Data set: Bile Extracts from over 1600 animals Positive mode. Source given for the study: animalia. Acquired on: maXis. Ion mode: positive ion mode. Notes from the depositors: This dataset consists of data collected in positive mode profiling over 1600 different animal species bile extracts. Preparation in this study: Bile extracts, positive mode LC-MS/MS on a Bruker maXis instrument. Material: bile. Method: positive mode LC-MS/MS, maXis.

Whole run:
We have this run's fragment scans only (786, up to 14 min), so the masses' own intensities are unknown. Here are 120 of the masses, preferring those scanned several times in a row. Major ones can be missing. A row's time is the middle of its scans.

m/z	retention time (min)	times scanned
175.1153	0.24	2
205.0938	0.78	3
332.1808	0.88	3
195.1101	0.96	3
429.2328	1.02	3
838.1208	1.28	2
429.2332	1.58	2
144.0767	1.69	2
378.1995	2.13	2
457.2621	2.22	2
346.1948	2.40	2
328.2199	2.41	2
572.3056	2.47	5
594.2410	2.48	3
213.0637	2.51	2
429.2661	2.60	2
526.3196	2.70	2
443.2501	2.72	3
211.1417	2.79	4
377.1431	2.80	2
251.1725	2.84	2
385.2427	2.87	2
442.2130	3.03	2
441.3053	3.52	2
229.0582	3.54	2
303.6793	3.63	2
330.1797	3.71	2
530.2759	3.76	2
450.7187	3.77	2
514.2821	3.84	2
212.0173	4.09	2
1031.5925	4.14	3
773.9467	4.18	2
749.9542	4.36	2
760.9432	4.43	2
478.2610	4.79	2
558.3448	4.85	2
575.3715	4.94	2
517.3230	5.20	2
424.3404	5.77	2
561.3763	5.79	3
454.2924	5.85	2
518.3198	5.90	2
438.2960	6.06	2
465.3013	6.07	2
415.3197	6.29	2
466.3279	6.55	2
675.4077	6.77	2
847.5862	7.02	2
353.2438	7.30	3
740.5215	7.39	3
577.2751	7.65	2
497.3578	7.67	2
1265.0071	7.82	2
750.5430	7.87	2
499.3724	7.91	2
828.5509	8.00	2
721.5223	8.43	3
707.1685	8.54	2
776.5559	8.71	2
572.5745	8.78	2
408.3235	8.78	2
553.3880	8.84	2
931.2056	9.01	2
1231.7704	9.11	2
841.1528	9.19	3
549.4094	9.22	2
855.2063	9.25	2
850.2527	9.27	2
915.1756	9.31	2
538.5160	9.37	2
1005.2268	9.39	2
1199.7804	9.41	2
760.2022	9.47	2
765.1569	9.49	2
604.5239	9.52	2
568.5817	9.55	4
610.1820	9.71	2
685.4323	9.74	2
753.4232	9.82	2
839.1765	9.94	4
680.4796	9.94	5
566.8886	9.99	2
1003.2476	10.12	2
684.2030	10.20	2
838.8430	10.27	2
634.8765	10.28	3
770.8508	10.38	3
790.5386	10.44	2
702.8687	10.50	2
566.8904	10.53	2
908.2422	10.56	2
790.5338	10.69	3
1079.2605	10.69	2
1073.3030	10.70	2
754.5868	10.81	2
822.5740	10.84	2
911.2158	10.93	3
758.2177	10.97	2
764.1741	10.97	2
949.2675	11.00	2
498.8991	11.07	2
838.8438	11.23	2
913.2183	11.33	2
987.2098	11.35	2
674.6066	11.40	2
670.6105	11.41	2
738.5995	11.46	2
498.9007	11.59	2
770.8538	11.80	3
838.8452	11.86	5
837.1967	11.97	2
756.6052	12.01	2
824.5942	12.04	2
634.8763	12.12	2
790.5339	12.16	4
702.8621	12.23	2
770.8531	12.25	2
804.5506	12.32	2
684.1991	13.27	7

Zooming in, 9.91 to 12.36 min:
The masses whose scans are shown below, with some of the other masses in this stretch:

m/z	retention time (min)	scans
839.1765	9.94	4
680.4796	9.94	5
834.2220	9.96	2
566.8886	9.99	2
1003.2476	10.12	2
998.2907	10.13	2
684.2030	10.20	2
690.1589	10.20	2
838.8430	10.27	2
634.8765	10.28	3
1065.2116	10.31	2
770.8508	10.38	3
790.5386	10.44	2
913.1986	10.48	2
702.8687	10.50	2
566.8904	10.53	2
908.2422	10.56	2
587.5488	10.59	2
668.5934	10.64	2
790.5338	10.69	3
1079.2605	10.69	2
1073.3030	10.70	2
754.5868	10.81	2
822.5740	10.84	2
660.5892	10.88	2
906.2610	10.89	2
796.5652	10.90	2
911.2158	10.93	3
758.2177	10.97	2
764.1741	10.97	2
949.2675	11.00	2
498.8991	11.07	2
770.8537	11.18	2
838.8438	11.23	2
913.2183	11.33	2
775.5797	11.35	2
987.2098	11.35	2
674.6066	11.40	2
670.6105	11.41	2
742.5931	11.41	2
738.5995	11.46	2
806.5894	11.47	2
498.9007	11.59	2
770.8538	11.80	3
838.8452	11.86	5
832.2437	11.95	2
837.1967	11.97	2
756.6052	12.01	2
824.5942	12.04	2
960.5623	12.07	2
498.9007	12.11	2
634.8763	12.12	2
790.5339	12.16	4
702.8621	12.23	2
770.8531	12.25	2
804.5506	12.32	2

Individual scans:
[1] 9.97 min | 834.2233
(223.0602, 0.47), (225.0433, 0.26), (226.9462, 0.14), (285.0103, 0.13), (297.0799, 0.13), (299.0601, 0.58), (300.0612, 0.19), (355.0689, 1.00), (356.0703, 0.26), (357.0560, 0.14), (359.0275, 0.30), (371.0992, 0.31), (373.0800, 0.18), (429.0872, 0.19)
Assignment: Likely siloxane background ion.

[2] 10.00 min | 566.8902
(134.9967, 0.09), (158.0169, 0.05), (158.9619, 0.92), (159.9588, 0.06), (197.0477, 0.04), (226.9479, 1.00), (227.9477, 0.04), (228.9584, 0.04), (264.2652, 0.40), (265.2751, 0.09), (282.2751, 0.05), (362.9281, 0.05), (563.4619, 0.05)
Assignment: Likely salt cluster ion.

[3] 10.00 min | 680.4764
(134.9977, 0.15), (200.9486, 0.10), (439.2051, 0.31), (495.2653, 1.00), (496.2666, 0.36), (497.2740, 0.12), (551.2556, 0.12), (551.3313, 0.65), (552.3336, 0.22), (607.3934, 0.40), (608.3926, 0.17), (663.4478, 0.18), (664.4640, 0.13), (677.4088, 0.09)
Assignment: Losses from the precursor: NH3 to 663.4478. [M+NH4]+ of C42H63O4P, probably Tris(2,4-di-tert-butylphenyl)phosphate, CC(C)(C)c1ccc(OP(=O)(Oc2ccc(C(C)(C)C)cc2C(C)(C)C)Oc2ccc(C(C)(C)C)cc2C(C)(C)C)c(C(C)(C)C)c1. Class: Organic phosphoric acids and derivatives. This scan alone may not settle the call.
Candidates for C42H63O4P [M+NH4]+, with the chance of each:
- 75% Tris(2,4-di-tert-butylphenyl)phosphate, CC(C)(C)c1ccc(OP(=O)(Oc2ccc(C(C)(C)C)cc2C(C)(C)C)Oc2ccc(C(C)(C)C)cc2C(C)(C)C)c(C(C)(C)C)c1
- 25% something else

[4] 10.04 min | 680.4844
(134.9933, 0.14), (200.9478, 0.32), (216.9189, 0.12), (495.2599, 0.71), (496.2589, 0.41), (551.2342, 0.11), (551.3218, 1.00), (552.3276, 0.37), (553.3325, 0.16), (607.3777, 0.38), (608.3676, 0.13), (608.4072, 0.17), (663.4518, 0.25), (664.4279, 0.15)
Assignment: Losses from the precursor: NH3 to 663.4518. Tentative composition C42H67NO4P+. This scan alone may not settle the call.

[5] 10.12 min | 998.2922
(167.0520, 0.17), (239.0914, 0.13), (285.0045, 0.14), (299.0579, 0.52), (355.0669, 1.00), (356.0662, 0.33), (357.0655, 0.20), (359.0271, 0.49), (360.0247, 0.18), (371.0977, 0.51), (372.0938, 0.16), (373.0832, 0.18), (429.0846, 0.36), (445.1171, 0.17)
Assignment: Likely siloxane background ion.

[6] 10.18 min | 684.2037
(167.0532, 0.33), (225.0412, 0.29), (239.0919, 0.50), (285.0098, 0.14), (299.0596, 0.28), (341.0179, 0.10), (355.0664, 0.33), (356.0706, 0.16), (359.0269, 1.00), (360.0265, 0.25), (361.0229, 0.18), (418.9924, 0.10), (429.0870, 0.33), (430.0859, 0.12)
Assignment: Likely siloxane background ion.

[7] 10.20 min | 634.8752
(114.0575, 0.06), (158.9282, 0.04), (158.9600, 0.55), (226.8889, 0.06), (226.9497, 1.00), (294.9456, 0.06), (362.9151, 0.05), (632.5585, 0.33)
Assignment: Likely salt cluster ion.

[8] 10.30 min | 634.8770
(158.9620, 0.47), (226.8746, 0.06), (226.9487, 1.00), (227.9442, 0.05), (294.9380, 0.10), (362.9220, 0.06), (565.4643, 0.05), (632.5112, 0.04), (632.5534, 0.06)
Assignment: Likely salt cluster ion.

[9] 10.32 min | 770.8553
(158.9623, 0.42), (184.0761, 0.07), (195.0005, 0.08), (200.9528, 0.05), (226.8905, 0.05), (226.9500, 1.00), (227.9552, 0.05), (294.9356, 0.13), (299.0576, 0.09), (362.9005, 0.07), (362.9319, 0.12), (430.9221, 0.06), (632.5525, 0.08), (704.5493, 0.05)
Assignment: Likely salt cluster ion. This scan alone may not settle the call.

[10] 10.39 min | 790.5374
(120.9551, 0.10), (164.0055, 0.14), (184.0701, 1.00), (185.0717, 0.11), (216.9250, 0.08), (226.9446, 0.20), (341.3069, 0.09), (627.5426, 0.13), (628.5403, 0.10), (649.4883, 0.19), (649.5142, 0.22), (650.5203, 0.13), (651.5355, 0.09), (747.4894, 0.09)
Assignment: Assigned ions: 747.4894 C43H72O8P+, 650.5203 C39H73NO4P+, 649.4883 C39H70O5P+, 184.0701 C5H15NO4P+. Tentative composition C45H77NO8P+. Class: Glycerophospholipids.

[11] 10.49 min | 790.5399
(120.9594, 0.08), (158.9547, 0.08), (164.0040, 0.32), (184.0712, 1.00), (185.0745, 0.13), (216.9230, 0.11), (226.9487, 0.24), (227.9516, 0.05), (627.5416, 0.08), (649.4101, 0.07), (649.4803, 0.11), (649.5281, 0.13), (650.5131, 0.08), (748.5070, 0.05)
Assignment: Fragments: 649.4101 C37H62O7P+, 184.0712 C5H15NO4P+. Tentative composition C45H77NO8P+.

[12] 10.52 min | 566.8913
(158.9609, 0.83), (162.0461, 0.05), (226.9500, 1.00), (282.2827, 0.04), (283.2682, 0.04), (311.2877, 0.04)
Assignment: Likely salt cluster ion.

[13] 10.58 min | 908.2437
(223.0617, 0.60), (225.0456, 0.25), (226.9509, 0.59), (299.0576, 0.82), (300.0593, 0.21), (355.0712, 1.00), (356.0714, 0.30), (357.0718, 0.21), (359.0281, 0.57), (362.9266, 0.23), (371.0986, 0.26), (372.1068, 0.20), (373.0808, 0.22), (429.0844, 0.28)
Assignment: Likely siloxane background ion.

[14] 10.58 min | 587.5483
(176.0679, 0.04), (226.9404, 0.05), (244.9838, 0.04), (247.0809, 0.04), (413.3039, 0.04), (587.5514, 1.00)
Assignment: Likely inorganic or metal-containing ion. This scan alone may not settle the call.

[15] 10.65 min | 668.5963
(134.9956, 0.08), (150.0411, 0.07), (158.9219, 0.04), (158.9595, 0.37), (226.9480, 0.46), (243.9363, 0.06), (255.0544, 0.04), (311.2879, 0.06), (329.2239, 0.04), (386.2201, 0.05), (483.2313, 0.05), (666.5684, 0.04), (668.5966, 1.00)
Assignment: Tentative composition C42H79NNaO3+. This ion alone may not settle the call.

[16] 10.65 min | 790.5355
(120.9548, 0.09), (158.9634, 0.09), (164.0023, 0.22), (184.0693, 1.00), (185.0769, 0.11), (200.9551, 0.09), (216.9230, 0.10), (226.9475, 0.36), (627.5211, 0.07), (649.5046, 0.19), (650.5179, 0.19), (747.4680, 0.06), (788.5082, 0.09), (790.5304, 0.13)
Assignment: Fragments: 650.5179 C39H73NO4P+, 185.0769 C9H13O4+, 184.0693 C5H15NO4P+. Tentative composition C45H77NO8P+. Class: Glycerophospholipids.

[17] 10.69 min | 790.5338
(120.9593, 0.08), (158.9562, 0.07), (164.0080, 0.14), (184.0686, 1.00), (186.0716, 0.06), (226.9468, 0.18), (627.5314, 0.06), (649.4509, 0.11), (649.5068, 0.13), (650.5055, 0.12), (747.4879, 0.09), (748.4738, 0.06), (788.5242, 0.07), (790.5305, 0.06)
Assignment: Losses from the precursor: C2H8NO4P to 649.5068. Assigned product ions: 747.4879 C43H72O8P+, 649.4509 C38H66O6P+, 627.5314 C41H71O4+, 164.0080 C4H7NO4P+. Tentative composition C45H77NO8P+. Much of the strong signal is not assigned to this ion.

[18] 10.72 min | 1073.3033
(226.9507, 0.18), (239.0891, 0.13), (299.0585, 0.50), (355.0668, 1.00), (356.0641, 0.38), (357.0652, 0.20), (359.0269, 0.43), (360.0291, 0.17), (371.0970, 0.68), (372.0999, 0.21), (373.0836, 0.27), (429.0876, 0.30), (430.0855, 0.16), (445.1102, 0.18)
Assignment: Likely siloxane background ion.

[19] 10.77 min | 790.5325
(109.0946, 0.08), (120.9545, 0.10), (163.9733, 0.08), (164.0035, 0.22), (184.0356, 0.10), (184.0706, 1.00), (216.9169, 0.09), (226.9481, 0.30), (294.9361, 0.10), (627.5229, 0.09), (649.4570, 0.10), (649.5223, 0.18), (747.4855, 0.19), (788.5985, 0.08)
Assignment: Fragment formulas: 747.4855 C43H72O8P+, 184.0706 C5H15NO4P+. Tentative composition C45H77NO8P+.

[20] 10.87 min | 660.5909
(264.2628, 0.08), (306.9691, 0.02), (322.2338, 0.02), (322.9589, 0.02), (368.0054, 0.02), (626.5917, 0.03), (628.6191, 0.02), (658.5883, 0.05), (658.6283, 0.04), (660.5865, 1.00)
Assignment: Tentative composition C40H79NNaO4+. This scan alone may not settle the call.

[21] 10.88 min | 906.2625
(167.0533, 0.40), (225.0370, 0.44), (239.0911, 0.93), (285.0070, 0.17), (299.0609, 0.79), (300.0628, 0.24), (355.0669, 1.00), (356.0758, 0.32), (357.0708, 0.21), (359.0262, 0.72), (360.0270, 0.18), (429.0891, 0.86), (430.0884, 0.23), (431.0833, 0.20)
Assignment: Likely siloxane background ion.

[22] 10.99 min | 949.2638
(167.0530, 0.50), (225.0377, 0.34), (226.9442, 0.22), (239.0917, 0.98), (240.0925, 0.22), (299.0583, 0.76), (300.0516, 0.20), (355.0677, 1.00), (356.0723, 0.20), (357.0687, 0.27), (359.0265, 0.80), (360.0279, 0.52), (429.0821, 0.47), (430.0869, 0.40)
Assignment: Likely siloxane background ion.

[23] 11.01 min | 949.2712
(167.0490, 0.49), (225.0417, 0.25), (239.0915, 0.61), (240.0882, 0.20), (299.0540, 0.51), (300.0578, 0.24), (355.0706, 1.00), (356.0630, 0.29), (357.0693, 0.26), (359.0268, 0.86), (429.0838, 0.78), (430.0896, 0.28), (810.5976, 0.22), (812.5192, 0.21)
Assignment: Likely siloxane background ion.

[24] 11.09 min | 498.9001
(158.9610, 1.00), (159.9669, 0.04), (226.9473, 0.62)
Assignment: Likely salt cluster ion.

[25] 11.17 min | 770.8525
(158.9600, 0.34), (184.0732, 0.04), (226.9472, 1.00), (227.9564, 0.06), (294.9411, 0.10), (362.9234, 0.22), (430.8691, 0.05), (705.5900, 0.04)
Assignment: Likely salt cluster ion.

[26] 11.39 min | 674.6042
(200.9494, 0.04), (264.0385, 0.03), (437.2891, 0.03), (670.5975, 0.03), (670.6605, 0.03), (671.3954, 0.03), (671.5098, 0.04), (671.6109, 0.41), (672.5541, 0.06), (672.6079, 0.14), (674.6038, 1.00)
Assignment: Likely inorganic or metal-containing ion.

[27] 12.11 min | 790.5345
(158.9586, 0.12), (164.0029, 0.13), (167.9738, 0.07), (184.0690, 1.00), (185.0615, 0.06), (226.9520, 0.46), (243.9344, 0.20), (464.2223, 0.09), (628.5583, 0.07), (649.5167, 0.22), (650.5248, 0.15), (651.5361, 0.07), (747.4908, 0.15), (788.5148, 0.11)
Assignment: Tentative composition C45H77NO8P+. Class: Glycerophospholipids.

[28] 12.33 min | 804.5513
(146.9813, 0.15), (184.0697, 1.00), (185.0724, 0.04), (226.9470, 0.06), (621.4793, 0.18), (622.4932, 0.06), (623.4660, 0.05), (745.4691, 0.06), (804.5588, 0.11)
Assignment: Assigned product ions: 745.4691 C43H70O8P+, 184.0697 C5H15NO4P+, 146.9813 C4H4O4P+. [M+H]+ of PC 38:7, C46H78NO8P.

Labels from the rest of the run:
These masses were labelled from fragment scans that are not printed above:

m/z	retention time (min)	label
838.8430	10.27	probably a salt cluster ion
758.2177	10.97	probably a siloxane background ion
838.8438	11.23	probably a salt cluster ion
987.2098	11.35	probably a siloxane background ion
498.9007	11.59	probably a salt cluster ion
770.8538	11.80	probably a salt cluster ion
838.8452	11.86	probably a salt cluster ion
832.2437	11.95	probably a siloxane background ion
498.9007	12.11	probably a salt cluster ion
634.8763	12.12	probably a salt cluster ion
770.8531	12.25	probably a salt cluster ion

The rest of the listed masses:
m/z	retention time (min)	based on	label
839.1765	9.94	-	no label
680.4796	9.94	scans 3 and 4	likely Tris(2,4-di-tert-butylphenyl)phosphate, C42H63O4P [M+NH4]+, usually a lab contaminant
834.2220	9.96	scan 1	probably a siloxane background ion
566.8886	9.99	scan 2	probably a salt cluster ion
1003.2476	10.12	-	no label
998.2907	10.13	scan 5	probably a siloxane background ion
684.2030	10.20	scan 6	probably a siloxane background ion
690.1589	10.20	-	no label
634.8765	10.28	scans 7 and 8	probably a salt cluster ion
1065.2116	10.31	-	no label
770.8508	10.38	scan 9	probably a salt cluster ion
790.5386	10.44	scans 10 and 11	tentatively C45H77NO8P+
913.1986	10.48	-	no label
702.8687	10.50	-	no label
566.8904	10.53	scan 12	probably a salt cluster ion
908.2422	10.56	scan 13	probably a siloxane background ion
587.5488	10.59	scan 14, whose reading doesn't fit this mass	no label
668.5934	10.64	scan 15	tentatively C42H79NNaO3+
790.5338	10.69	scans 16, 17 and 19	tentatively C45H77NO8P+
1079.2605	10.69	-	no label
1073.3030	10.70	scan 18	probably a siloxane background ion
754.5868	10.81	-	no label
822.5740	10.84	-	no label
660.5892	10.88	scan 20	tentatively C40H79NNaO4+
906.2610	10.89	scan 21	probably a siloxane background ion
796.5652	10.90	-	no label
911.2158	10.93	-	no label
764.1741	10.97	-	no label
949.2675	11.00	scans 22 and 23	probably a siloxane background ion
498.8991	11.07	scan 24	probably a salt cluster ion
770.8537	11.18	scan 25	probably a salt cluster ion
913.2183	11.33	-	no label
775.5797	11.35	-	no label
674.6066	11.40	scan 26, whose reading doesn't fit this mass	no label
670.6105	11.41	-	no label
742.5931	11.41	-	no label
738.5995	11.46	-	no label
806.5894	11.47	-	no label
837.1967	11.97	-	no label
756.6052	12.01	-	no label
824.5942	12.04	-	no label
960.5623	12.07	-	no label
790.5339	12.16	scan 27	tentatively C45H77NO8P+
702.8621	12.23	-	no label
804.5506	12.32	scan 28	PC 38:7, C46H78NO8P [M+H]+